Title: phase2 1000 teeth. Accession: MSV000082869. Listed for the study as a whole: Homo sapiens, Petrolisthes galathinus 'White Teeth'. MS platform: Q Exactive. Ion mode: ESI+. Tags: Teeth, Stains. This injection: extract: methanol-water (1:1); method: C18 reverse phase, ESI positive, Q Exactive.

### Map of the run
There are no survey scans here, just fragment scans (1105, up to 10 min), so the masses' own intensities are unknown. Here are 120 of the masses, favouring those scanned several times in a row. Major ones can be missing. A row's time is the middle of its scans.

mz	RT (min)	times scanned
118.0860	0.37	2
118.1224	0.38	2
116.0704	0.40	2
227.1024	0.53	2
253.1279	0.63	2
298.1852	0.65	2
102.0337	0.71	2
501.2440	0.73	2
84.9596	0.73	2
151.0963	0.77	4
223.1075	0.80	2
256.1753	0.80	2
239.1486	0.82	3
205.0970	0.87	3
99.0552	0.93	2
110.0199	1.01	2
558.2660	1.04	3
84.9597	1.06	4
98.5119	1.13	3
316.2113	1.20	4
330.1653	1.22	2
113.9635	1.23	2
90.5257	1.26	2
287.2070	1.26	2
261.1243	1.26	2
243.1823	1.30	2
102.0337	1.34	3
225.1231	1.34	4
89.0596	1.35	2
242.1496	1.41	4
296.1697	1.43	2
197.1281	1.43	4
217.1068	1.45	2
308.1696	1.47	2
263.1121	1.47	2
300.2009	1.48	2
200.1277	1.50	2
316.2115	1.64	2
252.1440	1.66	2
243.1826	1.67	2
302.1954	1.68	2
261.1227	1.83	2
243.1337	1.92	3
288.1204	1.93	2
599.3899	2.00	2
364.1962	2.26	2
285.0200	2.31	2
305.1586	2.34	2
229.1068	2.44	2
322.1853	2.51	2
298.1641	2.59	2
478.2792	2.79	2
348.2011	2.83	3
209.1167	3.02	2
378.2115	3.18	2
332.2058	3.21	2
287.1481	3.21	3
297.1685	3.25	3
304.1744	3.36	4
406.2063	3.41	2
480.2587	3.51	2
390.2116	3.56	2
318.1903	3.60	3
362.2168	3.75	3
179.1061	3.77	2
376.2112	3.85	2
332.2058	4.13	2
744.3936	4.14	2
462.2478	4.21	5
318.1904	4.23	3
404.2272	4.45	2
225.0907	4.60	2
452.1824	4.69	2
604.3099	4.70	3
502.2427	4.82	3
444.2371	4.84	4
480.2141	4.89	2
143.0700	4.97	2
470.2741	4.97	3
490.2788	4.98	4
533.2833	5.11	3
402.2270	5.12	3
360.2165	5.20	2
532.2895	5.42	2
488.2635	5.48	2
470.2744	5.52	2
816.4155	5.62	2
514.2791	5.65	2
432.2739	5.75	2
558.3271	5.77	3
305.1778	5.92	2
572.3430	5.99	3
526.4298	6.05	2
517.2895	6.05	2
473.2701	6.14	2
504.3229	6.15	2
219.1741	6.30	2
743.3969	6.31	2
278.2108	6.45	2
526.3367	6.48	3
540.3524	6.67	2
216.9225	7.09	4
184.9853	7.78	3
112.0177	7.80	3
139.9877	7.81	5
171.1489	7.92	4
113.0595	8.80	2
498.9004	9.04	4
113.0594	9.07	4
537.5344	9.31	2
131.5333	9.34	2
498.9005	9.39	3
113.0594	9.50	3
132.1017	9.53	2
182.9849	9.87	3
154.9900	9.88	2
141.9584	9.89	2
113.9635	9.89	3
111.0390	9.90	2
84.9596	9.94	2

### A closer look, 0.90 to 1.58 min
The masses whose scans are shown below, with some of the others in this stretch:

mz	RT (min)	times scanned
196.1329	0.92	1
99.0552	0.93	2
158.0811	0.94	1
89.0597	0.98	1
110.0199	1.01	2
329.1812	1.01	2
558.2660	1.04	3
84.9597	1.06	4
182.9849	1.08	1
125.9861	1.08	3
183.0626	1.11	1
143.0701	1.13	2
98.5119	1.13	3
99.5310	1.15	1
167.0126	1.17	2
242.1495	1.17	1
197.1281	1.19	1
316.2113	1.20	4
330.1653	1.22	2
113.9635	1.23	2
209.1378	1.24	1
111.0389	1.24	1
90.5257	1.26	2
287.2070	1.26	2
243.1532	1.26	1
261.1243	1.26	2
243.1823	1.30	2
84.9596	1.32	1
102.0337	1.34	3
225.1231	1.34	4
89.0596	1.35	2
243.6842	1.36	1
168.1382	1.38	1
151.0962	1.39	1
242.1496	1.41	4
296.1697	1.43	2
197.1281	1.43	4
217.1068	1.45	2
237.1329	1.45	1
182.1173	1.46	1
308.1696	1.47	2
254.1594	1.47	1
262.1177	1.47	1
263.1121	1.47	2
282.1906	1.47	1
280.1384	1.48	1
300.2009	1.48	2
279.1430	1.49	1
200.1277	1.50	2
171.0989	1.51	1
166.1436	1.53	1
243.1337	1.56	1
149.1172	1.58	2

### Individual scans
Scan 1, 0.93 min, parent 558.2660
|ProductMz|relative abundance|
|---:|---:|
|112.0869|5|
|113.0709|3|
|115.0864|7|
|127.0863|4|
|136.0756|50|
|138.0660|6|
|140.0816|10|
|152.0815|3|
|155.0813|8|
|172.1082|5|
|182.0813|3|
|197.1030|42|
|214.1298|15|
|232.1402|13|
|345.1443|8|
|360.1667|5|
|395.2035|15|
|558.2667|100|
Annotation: Likely formula C26H35N7O7 ([M+H]+, ion C26H36N7O7+). (p = 1.00).
Candidates for C26H35N7O7 [M+H]+, with the chance of each:
  N=C(N)NCCCC(NC(=O)CN)C(=O)NC(Cc1ccc(O)cc1)C(=O)NC(Cc1ccc(O)cc1)C(=O)O (in silico) 0.13
  other 0.87
Annotated peaks:
  558.2667 C26H36N7O7+ (precursor)
  395.2035 C17H27N6O5+
  360.1667 C17H22N5O4+
  345.1443 C18H21N2O5+
  232.1402 C8H18N5O3+
  214.1298 C8H16N5O2+
  197.1030 C8H13N4O2+
  182.0813 C9H12NO3+
  172.1082 C7H14N3O2+
  155.0813 C7H11N2O2+
  152.0815 C7H10N3O+
  140.0816 C6H10N3O+
  138.0660 C6H8N3O+
  136.0756 C8H10NO+
  127.0863 C6H11N2O+
  115.0864 C5H11N2O+
  113.0709 C5H9N2O+
  112.0869 C5H10N3+

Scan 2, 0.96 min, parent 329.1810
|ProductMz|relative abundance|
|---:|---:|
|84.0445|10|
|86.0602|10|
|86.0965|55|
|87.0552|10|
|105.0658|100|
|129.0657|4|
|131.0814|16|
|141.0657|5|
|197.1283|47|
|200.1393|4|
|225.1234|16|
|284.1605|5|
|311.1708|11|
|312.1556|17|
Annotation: Likely formula C14H24N4O5 ([M+H]+, ion C14H25N4O5+). (p = 0.93).
Candidates for C14H24N4O5 [M+H]+, with the chance of each:
  CC(C)CC(NC(=O)C1CCC(=O)N1)C(=O)NC(CO)C(N)=O (in silico) 0.19
  other 0.81
Annotated peaks:
  312.1556 C14H22N3O5+ (NH3 lost)
  311.1708 C14H23N4O4+ (H2O lost)
  284.1605 C13H22N3O4+ (CH3NO lost)
  225.1234 C11H17N2O3+
  200.1393 C9H18N3O2+
  197.1283 C10H17N2O2+
  141.0657 C6H9N2O2+
  131.0814 C5H11N2O2+
  129.0657 C5H9N2O2+
  105.0658 C3H9N2O2+
  87.0552 C3H7N2O+
  86.0965 C5H12N+
  86.0602 C4H8NO+
  84.0445 C4H6NO+

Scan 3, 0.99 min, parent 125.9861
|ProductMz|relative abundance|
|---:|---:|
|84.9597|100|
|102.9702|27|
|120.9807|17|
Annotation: Reads as calcium adduct ion (CaC3H4NO2+). (p = 0.65)

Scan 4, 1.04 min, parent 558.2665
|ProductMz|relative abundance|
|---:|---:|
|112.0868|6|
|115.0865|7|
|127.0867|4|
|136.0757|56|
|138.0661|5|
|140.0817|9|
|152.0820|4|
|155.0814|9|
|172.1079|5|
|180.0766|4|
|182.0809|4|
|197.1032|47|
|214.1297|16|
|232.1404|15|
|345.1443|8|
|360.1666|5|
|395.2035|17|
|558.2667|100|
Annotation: Likely formula C26H35N7O7 ([M+H]+, ion C26H36N7O7+). (p = 1.00). Likely class: Polypeptides.
Candidates for C26H35N7O7 [M+H]+, with the chance of each:
  N=C(N)NCCCC(NC(=O)CN)C(=O)NC(Cc1ccc(O)cc1)C(=O)NC(Cc1ccc(O)cc1)C(=O)O (in silico) 0.13
  other 0.87
Annotated peaks:
  558.2667 C26H36N7O7+ (precursor)
  395.2035 C17H27N6O5+
  360.1666 C17H22N5O4+
  345.1443 C18H21N2O5+
  232.1404 C8H18N5O3+
  214.1297 C8H16N5O2+
  197.1032 C8H13N4O2+
  182.0809 C9H12NO3+
  180.0766 C8H10N3O2+
  172.1079 C7H14N3O2+
  155.0814 C7H11N2O2+
  152.0820 C7H10N3O+
  140.0817 C6H10N3O+
  138.0661 C6H8N3O+
  136.0757 C8H10NO+
  127.0867 C6H11N2O+
  115.0865 C5H11N2O+
  112.0868 C5H10N3+

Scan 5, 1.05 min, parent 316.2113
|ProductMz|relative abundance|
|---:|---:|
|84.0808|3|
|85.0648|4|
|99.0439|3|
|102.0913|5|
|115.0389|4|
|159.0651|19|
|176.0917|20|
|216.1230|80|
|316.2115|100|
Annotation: [M+H]+ of C16H29NO5; best candidate, uncertain: COC(=O)CCC(=O)OCCN1C(C)(C)CC(O)CC1(C)C. (p = 0.66).
Candidates for C16H29NO5 [M+H]+, with the chance of each:
  COC(=O)CCC(=O)OCCN1C(C)(C)CC(O)CC1(C)C 0.66
  C=C(CC(=O)OC)OOCCN1C(C)(C)CC(O)CC1(C)C 0.06
  COC(=O)CCC(=O)OCCN1C(C)(C)CCC(O)C1(C)C 0.03
  other 0.25
Annotated peaks:
  316.2115 C16H30NO5+ (precursor)
  216.1230 C10H18NO4+
  176.0917 C7H14NO4+
  159.0651 C7H11O4+
  115.0389 C5H7O3+
  102.0913 C5H12NO+
  99.0439 C5H7O2+
  85.0648 C5H9O+
  84.0808 C5H10N+

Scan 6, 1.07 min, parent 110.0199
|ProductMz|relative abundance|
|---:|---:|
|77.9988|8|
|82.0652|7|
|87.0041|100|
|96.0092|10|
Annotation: Likely inorganic or metal-containing ion. (p = 0.92)

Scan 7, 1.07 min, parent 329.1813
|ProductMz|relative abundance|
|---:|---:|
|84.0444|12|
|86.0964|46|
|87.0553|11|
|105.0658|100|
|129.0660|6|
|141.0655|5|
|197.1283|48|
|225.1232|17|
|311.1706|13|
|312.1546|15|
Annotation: Likely formula C14H24N4O5 ([M+H]+, ion C14H25N4O5+). (p = 0.93).
Candidates for C14H24N4O5 [M+H]+, with the chance of each:
  CC(C)CC(NC(=O)C1CCC(=O)N1)C(=O)NC(CO)C(N)=O (in silico) 0.19
  other 0.81
Annotated peaks:
  312.1546 C14H22N3O5+ (NH3 lost)
  311.1706 C14H23N4O4+ (H2O lost)
  225.1232 C11H17N2O3+
  197.1283 C10H17N2O2+
  141.0655 C6H9N2O2+
  129.0660 C5H9N2O2+
  105.0658 C3H9N2O2+
  87.0553 C3H7N2O+
  86.0964 C5H12N+
  84.0444 C4H6NO+

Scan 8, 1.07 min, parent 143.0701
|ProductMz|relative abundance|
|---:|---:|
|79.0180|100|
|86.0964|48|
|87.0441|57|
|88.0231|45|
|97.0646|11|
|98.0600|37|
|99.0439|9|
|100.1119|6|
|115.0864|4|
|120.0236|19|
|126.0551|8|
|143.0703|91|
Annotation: Precursor loses CH2O2 to 97.0646. By mass alone: 99.0439 C5H7O2+, 98.0600 C5H8NO+, 87.0441 C4H7O2+. No formula scored well. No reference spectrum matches.

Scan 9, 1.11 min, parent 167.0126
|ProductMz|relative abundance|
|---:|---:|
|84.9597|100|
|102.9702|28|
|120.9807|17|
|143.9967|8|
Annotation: Likely inorganic or metal-containing ion. (p = 0.80)

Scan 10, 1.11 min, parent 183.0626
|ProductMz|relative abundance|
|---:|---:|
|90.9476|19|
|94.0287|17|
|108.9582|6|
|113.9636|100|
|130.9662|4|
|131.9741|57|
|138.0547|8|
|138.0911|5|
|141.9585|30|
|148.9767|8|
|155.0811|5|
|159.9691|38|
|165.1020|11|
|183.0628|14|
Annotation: Ion formula probably C7H12NaO4+. Much of the strong signal is not assigned to this ion.

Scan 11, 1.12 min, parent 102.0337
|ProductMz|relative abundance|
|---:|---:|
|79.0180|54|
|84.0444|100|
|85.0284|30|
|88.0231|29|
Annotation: No formula scored well. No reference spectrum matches.

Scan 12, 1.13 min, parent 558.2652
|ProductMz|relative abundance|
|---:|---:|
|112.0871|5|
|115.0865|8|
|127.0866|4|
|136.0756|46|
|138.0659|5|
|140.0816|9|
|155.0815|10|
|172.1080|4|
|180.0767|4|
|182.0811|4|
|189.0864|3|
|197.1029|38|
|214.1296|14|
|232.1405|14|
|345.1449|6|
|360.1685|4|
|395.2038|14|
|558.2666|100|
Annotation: Likely formula C26H35N7O7 ([M+H]+, ion C26H36N7O7+). (p = 1.00). Likely class: Polypeptides.
Candidates for C26H35N7O7 [M+H]+, with the chance of each:
  N=C(N)NCCCC(NC(=O)CN)C(=O)NC(Cc1ccc(O)cc1)C(=O)NC(Cc1ccc(O)cc1)C(=O)O (in silico) 0.13
  other 0.87
Annotated peaks:
  558.2666 C26H36N7O7+ (precursor)
  395.2038 C17H27N6O5+
  345.1449 C18H21N2O5+
  232.1405 C8H18N5O3+
  214.1296 C8H16N5O2+
  197.1029 C8H13N4O2+
  189.0864 C7H13N2O4+
  182.0811 C9H12NO3+
  180.0767 C8H10N3O2+
  172.1080 C7H14N3O2+
  155.0815 C7H11N2O2+
  140.0816 C6H10N3O+
  138.0659 C6H8N3O+
  136.0756 C8H10NO+
  127.0866 C6H11N2O+
  115.0865 C5H11N2O+
  112.0871 C5H10N3+

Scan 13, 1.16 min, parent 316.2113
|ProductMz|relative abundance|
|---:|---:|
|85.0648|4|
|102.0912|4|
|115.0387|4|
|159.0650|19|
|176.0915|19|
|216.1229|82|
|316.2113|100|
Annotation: [M+H]+ of C16H29NO5; best candidate, uncertain: COC(=O)CCC(=O)OCCN1C(C)(C)CC(O)CC1(C)C. (p = 0.66).
Candidates for C16H29NO5 [M+H]+, with the chance of each:
  COC(=O)CCC(=O)OCCN1C(C)(C)CC(O)CC1(C)C 0.66
  C=C(CC(=O)OC)OOCCN1C(C)(C)CC(O)CC1(C)C 0.06
  COC(=O)CCC(=O)OCCN1C(C)(C)CCC(O)C1(C)C 0.03
  other 0.25
Annotated peaks:
  316.2113 C16H30NO5+ (precursor)
  216.1229 C10H18NO4+
  176.0915 C7H14NO4+
  159.0650 C7H11O4+
  115.0387 C5H7O3+
  102.0912 C5H12NO+
  85.0648 C5H9O+

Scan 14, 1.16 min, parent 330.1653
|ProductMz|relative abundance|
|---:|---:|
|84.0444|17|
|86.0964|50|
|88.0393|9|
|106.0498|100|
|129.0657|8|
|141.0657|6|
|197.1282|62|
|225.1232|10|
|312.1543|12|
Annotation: Composition C14H24N3O6+; not identified further. (p = 1.00).
Candidates, with the chance of each:
  Glu-Leu-Ser, CC(C)CC(NC(=O)C(N)CCC(=O)O)C(=O)NC(CO)C(=O)O as [M+H-H2O]+ 0.12
  CC(C)CC(NC(=O)C1CCC(=O)N1)C(=O)NC(CO)C(=O)O as [M+H]+ (in silico) 0.07
  Glu-Ile-Ser, CCC(C)C(NC(=O)C(N)CCC(=O)O)C(=O)NC(CO)C(=O)O as [M+H-H2O]+ 0.04
  other 0.77
Annotated peaks:
  312.1543 C14H22N3O5+ (H2O lost)
  225.1232 C11H17N2O3+
  197.1282 C10H17N2O2+
  141.0657 C6H9N2O2+
  129.0657 C5H9N2O2+
  106.0498 C3H8NO3+
  88.0393 C3H6NO2+
  86.0964 C5H12N+
  84.0444 C4H6NO+

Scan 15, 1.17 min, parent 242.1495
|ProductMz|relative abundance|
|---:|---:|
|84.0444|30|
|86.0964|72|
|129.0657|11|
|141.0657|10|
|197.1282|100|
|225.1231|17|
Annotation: [M+H]+ of C11H19N3O3; a weak lead is CC(C)CC1NC(=O)C(CCC(N)=O)NC1=O or something close to it. (p = 0.63).
Annotated peaks:
  225.1231 C11H17N2O3+ (NH3 lost)
  197.1282 C10H17N2O2+ (CH3NO lost)
  141.0657 C6H9N2O2+
  129.0657 C5H9N2O2+
  86.0964 C5H12N+
  84.0444 C4H6NO+

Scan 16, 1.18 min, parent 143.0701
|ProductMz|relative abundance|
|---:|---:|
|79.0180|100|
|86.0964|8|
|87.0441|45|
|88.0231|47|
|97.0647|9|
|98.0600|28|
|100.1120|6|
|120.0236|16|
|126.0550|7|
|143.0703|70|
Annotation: Composition C7H11O3+; not identified further. (p = 1.00).
Candidates for C7H10O3 [M+H]+, with the chance of each:
  Glycidyl methacrylate, C=C(C)C(=O)OCC1CO1 0.25
  C#CCOC(=O)CC(C)O (in silico) 0.13
  other 0.62
Annotated peaks:
  143.0703 C7H11O3+ (precursor)
  97.0647 C6H9O+ (CH2O2 lost)
  87.0441 C4H7O2+ (C3H4O lost)
  79.0180 C5H3O+

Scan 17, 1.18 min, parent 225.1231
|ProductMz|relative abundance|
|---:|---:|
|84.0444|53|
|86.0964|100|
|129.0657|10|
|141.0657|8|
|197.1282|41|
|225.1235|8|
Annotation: Composition C11H17N2O3+; not identified further. (p = 1.00). Likely class: Carboxylic acids and derivatives.
Annotated peaks:
  225.1235 C11H17N2O3+ (precursor)
  197.1282 C10H17N2O2+ (CO lost)
  141.0657 C6H9N2O2+ (C5H8O lost)
  129.0657 C5H9N2O2+ (C6H8O lost)
  86.0964 C5H12N+
  84.0444 C4H6NO+

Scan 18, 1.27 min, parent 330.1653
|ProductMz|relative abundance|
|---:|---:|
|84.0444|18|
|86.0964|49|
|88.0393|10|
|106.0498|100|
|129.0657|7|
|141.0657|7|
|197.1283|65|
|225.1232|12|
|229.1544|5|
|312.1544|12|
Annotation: Composition C14H24N3O6+; not identified further. (p = 1.00).
Candidates, with the chance of each:
  Glu-Leu-Ser, CC(C)CC(NC(=O)C(N)CCC(=O)O)C(=O)NC(CO)C(=O)O as [M+H-H2O]+ 0.12
  CC(C)CC(NC(=O)C1CCC(=O)N1)C(=O)NC(CO)C(=O)O as [M+H]+ (in silico) 0.07
  Glu-Ile-Ser, CCC(C)C(NC(=O)C(N)CCC(=O)O)C(=O)NC(CO)C(=O)O as [M+H-H2O]+ 0.04
  other 0.77
Annotated peaks:
  312.1544 C14H22N3O5+ (H2O lost)
  229.1544 C11H21N2O3+
  225.1232 C11H17N2O3+
  197.1283 C10H17N2O2+
  141.0657 C6H9N2O2+
  129.0657 C5H9N2O2+
  106.0498 C3H8NO3+
  88.0393 C3H6NO2+
  86.0964 C5H12N+
  84.0444 C4H6NO+

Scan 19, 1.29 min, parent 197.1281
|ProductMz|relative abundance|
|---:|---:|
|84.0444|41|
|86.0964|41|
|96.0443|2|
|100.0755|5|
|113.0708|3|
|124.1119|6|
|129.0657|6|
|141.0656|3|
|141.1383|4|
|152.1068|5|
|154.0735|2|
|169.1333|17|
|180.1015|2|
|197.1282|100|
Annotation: Composition C10H17N2O2+; not identified further. (p = 1.00).
Annotated peaks:
  197.1282 C10H17N2O2+ (precursor)
  180.1015 C10H14NO2+ (NH3 lost)
  169.1333 C9H17N2O+ (CO lost)
  152.1068 C9H14NO+ (CH3NO lost)
  141.1383 C8H17N2+ (C2O2 lost)
  141.0656 C6H9N2O2+ (C4H8 lost)
  129.0657 C5H9N2O2+ (C5H8 lost)
  124.1119 C8H14N+ (C2H3NO2 lost)
  113.0708 C5H9N2O+ (C5H8O lost)
  100.0755 C5H10NO+ (C5H7NO lost)
  96.0443 C5H6NO+
  86.0964 C5H12N+
  84.0444 C4H6NO+

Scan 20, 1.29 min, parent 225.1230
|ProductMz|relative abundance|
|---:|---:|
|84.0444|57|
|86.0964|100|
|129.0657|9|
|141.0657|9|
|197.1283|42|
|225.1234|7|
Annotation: Composition C11H17N2O3+; not identified further. (p = 1.00).
Annotated peaks:
  225.1234 C11H17N2O3+ (precursor)
  197.1283 C10H17N2O2+ (CO lost)
  141.0657 C6H9N2O2+ (C5H8O lost)
  129.0657 C5H9N2O2+ (C6H8O lost)
  86.0964 C5H12N+
  84.0444 C4H6NO+

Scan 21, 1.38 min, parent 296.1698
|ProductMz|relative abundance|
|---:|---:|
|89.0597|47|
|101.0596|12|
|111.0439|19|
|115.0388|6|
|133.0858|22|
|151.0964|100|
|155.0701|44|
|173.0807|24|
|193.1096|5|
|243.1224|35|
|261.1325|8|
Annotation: Likely formula C12H22O7 ([M+NH4]+, ion C12H26NO7+). (p = 0.99).
Annotated peaks:
  261.1325 C12H21O6+ (H2O + NH3 lost)
  243.1224 C12H19O5+ (2 H2O + NH3 lost)
  155.0701 C8H11O3+
  151.0964 C6H15O4+
  133.0858 C6H13O3+
  115.0388 C5H7O3+
  111.0439 C6H7O2+
  101.0596 C5H9O2+
  89.0597 C4H9O2+

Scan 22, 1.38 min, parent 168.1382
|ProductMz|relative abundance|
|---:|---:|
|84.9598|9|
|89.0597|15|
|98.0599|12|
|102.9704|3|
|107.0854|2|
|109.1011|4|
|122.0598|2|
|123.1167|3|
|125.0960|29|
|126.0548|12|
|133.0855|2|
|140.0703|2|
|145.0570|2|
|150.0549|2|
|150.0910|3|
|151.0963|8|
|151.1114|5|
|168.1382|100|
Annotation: Composition C10H18NO+; not identified further. (p = 0.94).
Annotated peaks:
  168.1382 C10H18NO+ (precursor)
  151.1114 C10H15O+ (NH3 lost)
  125.0960 C8H13O+ (C2H5N lost)
  123.1167 C9H15+ (CH3NO lost)
  109.1011 C8H13+ (C2H5NO lost)
  107.0854 C8H11+ (C2H7NO lost)
  98.0599 C5H8NO+ (C5H10 lost)

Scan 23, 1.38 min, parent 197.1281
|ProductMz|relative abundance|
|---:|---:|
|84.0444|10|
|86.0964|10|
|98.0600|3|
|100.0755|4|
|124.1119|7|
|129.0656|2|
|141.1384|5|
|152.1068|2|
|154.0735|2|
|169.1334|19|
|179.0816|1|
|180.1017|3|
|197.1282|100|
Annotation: Composition C10H17N2O2+; not identified further. (p = 1.00).
Annotated peaks:
  197.1282 C10H17N2O2+ (precursor)
  180.1017 C10H14NO2+ (NH3 lost)
  169.1334 C9H17N2O+ (CO lost)
  152.1068 C9H14NO+ (CH3NO lost)
  141.1384 C8H17N2+ (C2O2 lost)
  129.0656 C5H9N2O2+ (C5H8 lost)
  124.1119 C8H14N+ (C2H3NO2 lost)
  100.0755 C5H10NO+ (C5H7NO lost)
  98.0600 C5H8NO+ (C5H9NO lost)
  86.0964 C5H12N+
  84.0444 C4H6NO+

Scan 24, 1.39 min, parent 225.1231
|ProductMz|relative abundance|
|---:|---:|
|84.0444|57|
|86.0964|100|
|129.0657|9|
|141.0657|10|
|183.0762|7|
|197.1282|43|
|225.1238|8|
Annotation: Composition C11H17N2O3+; not identified further. (p = 1.00). Likely class: Carboxylic acids and derivatives.
Annotated peaks:
  225.1238 C11H17N2O3+ (precursor)
  197.1282 C10H17N2O2+ (CO lost)
  183.0762 C8H11N2O3+ (C3H6 lost)
  141.0657 C6H9N2O2+ (C5H8O lost)
  129.0657 C5H9N2O2+ (C6H8O lost)
  86.0964 C5H12N+
  84.0444 C4H6NO+

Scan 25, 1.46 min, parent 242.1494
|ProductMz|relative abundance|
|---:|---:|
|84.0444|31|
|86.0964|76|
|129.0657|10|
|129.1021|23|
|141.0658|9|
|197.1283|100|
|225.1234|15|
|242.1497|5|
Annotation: Composition C11H20N3O3+; not identified further. (p = 1.00).
Annotated peaks:
  242.1497 C11H20N3O3+ (precursor)
  225.1234 C11H17N2O3+ (NH3 lost)
  197.1283 C10H17N2O2+ (CH3NO lost)
  141.0658 C6H9N2O2+
  129.1021 C6H13N2O+
  129.0657 C5H9N2O2+
  86.0964 C5H12N+
  84.0444 C4H6NO+

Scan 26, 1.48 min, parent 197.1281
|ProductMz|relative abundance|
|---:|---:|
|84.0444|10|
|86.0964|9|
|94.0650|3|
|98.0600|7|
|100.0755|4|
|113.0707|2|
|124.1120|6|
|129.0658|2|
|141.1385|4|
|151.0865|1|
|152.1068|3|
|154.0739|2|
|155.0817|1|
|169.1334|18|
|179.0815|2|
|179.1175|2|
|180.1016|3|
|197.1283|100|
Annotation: Composition C10H17N2O2+; not identified further. (p = 1.00).
Annotated peaks:
  197.1283 C10H17N2O2+ (precursor)
  180.1016 C10H14NO2+ (NH3 lost)
  179.1175 C10H15N2O+ (H2O lost)
  169.1334 C9H17N2O+ (CO lost)
  155.0817 C7H11N2O2+ (C3H6 lost)
  154.0739 C7H10N2O2+•
  152.1068 C9H14NO+ (CH3NO lost)
  151.0865 C8H11N2O+ (C2H6O lost)
  141.1385 C8H17N2+ (C2O2 lost)
  129.0658 C5H9N2O2+ (C5H8 lost)
  124.1120 C8H14N+ (C2H3NO2 lost)
  113.0707 C5H9N2O+ (C5H8O lost)
  100.0755 C5H10NO+ (C5H7NO lost)
  98.0600 C5H8NO+ (C5H9NO lost)
  94.0650 C6H8N+
  86.0964 C5H12N+
  84.0444 C4H6NO+

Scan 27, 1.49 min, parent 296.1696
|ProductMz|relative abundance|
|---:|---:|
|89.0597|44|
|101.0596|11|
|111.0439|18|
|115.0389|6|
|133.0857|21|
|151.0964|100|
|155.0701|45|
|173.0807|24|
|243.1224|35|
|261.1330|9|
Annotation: Likely formula C12H22O7 ([M+NH4]+, ion C12H26NO7+). (p = 0.99).
Annotated peaks:
  261.1330 C12H21O6+ (H2O + NH3 lost)
  243.1224 C12H19O5+ (2 H2O + NH3 lost)
  155.0701 C8H11O3+
  151.0964 C6H15O4+
  133.0857 C6H13O3+
  115.0389 C5H7O3+
  111.0439 C6H7O2+
  101.0596 C5H9O2+
  89.0597 C4H9O2+

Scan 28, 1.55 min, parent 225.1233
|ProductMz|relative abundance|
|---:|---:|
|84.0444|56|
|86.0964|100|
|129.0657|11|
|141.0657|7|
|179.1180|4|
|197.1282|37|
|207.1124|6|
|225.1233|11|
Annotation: Composition C11H17N2O3+; not identified further. (p = 1.00).
Annotated peaks:
  225.1233 C11H17N2O3+ (precursor)
  207.1124 C11H15N2O2+ (H2O lost)
  197.1282 C10H17N2O2+ (CO lost)
  179.1180 C10H15N2O+ (CH2O2 lost)
  141.0657 C6H9N2O2+ (C5H8O lost)
  129.0657 C5H9N2O2+ (C6H8O lost)
  86.0964 C5H12N+
  84.0444 C4H6NO+

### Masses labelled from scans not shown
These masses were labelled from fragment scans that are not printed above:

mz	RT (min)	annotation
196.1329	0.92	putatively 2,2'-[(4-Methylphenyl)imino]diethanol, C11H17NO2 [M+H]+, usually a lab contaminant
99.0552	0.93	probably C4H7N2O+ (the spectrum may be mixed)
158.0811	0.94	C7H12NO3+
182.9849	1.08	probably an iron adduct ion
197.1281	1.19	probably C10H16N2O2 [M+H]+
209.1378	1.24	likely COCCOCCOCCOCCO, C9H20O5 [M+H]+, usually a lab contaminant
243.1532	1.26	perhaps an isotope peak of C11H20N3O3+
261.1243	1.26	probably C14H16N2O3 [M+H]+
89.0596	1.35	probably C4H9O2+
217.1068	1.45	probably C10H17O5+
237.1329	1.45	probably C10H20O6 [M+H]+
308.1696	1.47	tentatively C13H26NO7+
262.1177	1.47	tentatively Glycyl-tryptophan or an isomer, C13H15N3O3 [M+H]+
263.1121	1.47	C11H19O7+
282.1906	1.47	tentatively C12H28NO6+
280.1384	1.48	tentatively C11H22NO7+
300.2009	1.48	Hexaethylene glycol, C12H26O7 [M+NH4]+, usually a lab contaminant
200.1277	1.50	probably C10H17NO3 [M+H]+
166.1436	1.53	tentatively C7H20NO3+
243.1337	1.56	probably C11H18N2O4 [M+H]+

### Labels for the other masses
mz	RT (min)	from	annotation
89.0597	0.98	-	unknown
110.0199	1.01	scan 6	probably an inorganic or metal-containing ion
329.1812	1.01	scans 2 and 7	probably C14H24N4O5 [M+H]+
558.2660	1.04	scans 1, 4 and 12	probably C26H35N7O7 [M+H]+
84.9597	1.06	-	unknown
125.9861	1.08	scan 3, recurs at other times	probably a calcium adduct ion (perhaps background, or a peak's tail)
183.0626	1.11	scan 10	tentatively C7H12NaO4+ (the spectrum may be mixed)
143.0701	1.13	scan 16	C7H11O3+
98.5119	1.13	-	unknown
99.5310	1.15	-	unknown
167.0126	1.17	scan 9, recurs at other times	probably an inorganic or metal-containing ion (perhaps background, or a peak's tail)
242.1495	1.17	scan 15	tentatively CC(C)CC1NC(=O)C(CCC(N)=O)NC1=O or an isomer, C11H19N3O3 [M+H]+
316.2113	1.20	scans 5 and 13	tentatively COC(=O)CCC(=O)OCCN1C(C)(C)CC(O)CC1(C)C, C16H29NO5 [M+H]+, usually a lab contaminant
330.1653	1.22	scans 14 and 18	C14H24N3O6+
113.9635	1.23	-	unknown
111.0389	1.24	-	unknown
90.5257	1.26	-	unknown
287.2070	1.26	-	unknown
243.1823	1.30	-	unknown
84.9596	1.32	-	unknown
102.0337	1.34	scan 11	unknown
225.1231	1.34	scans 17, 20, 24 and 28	C11H17N2O3+
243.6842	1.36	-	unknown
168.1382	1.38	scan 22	C10H18NO+
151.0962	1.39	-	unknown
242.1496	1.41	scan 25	C11H20N3O3+
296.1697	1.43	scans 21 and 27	probably C12H22O7 [M+NH4]+
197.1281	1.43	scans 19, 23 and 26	C10H17N2O2+
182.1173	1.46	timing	probably [M+H-H2O]+ of the molecule that gives 200.1277 (C10H17NO3)
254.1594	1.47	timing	probably [M+NH4]+ of the molecule that gives 237.1329 (C10H20O6)
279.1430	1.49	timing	probably [M+H]+ of the molecule that gives 296.1697 (C12H22O7)
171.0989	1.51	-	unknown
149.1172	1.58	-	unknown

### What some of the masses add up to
- At 1.43 min, 2 masses probably come from one molecule, C12H22O7: 296.1697 [M+NH4]+ and 279.1430 [M+H]+.
- At 1.45 min, 2 masses probably come from one molecule, C10H20O6: 237.1329 [M+H]+ and 254.1594 [M+NH4]+.
- At 1.50 min, 2 masses probably come from one molecule, C10H17NO3: 200.1277 [M+H]+ and 182.1173 [M+H-H2O]+.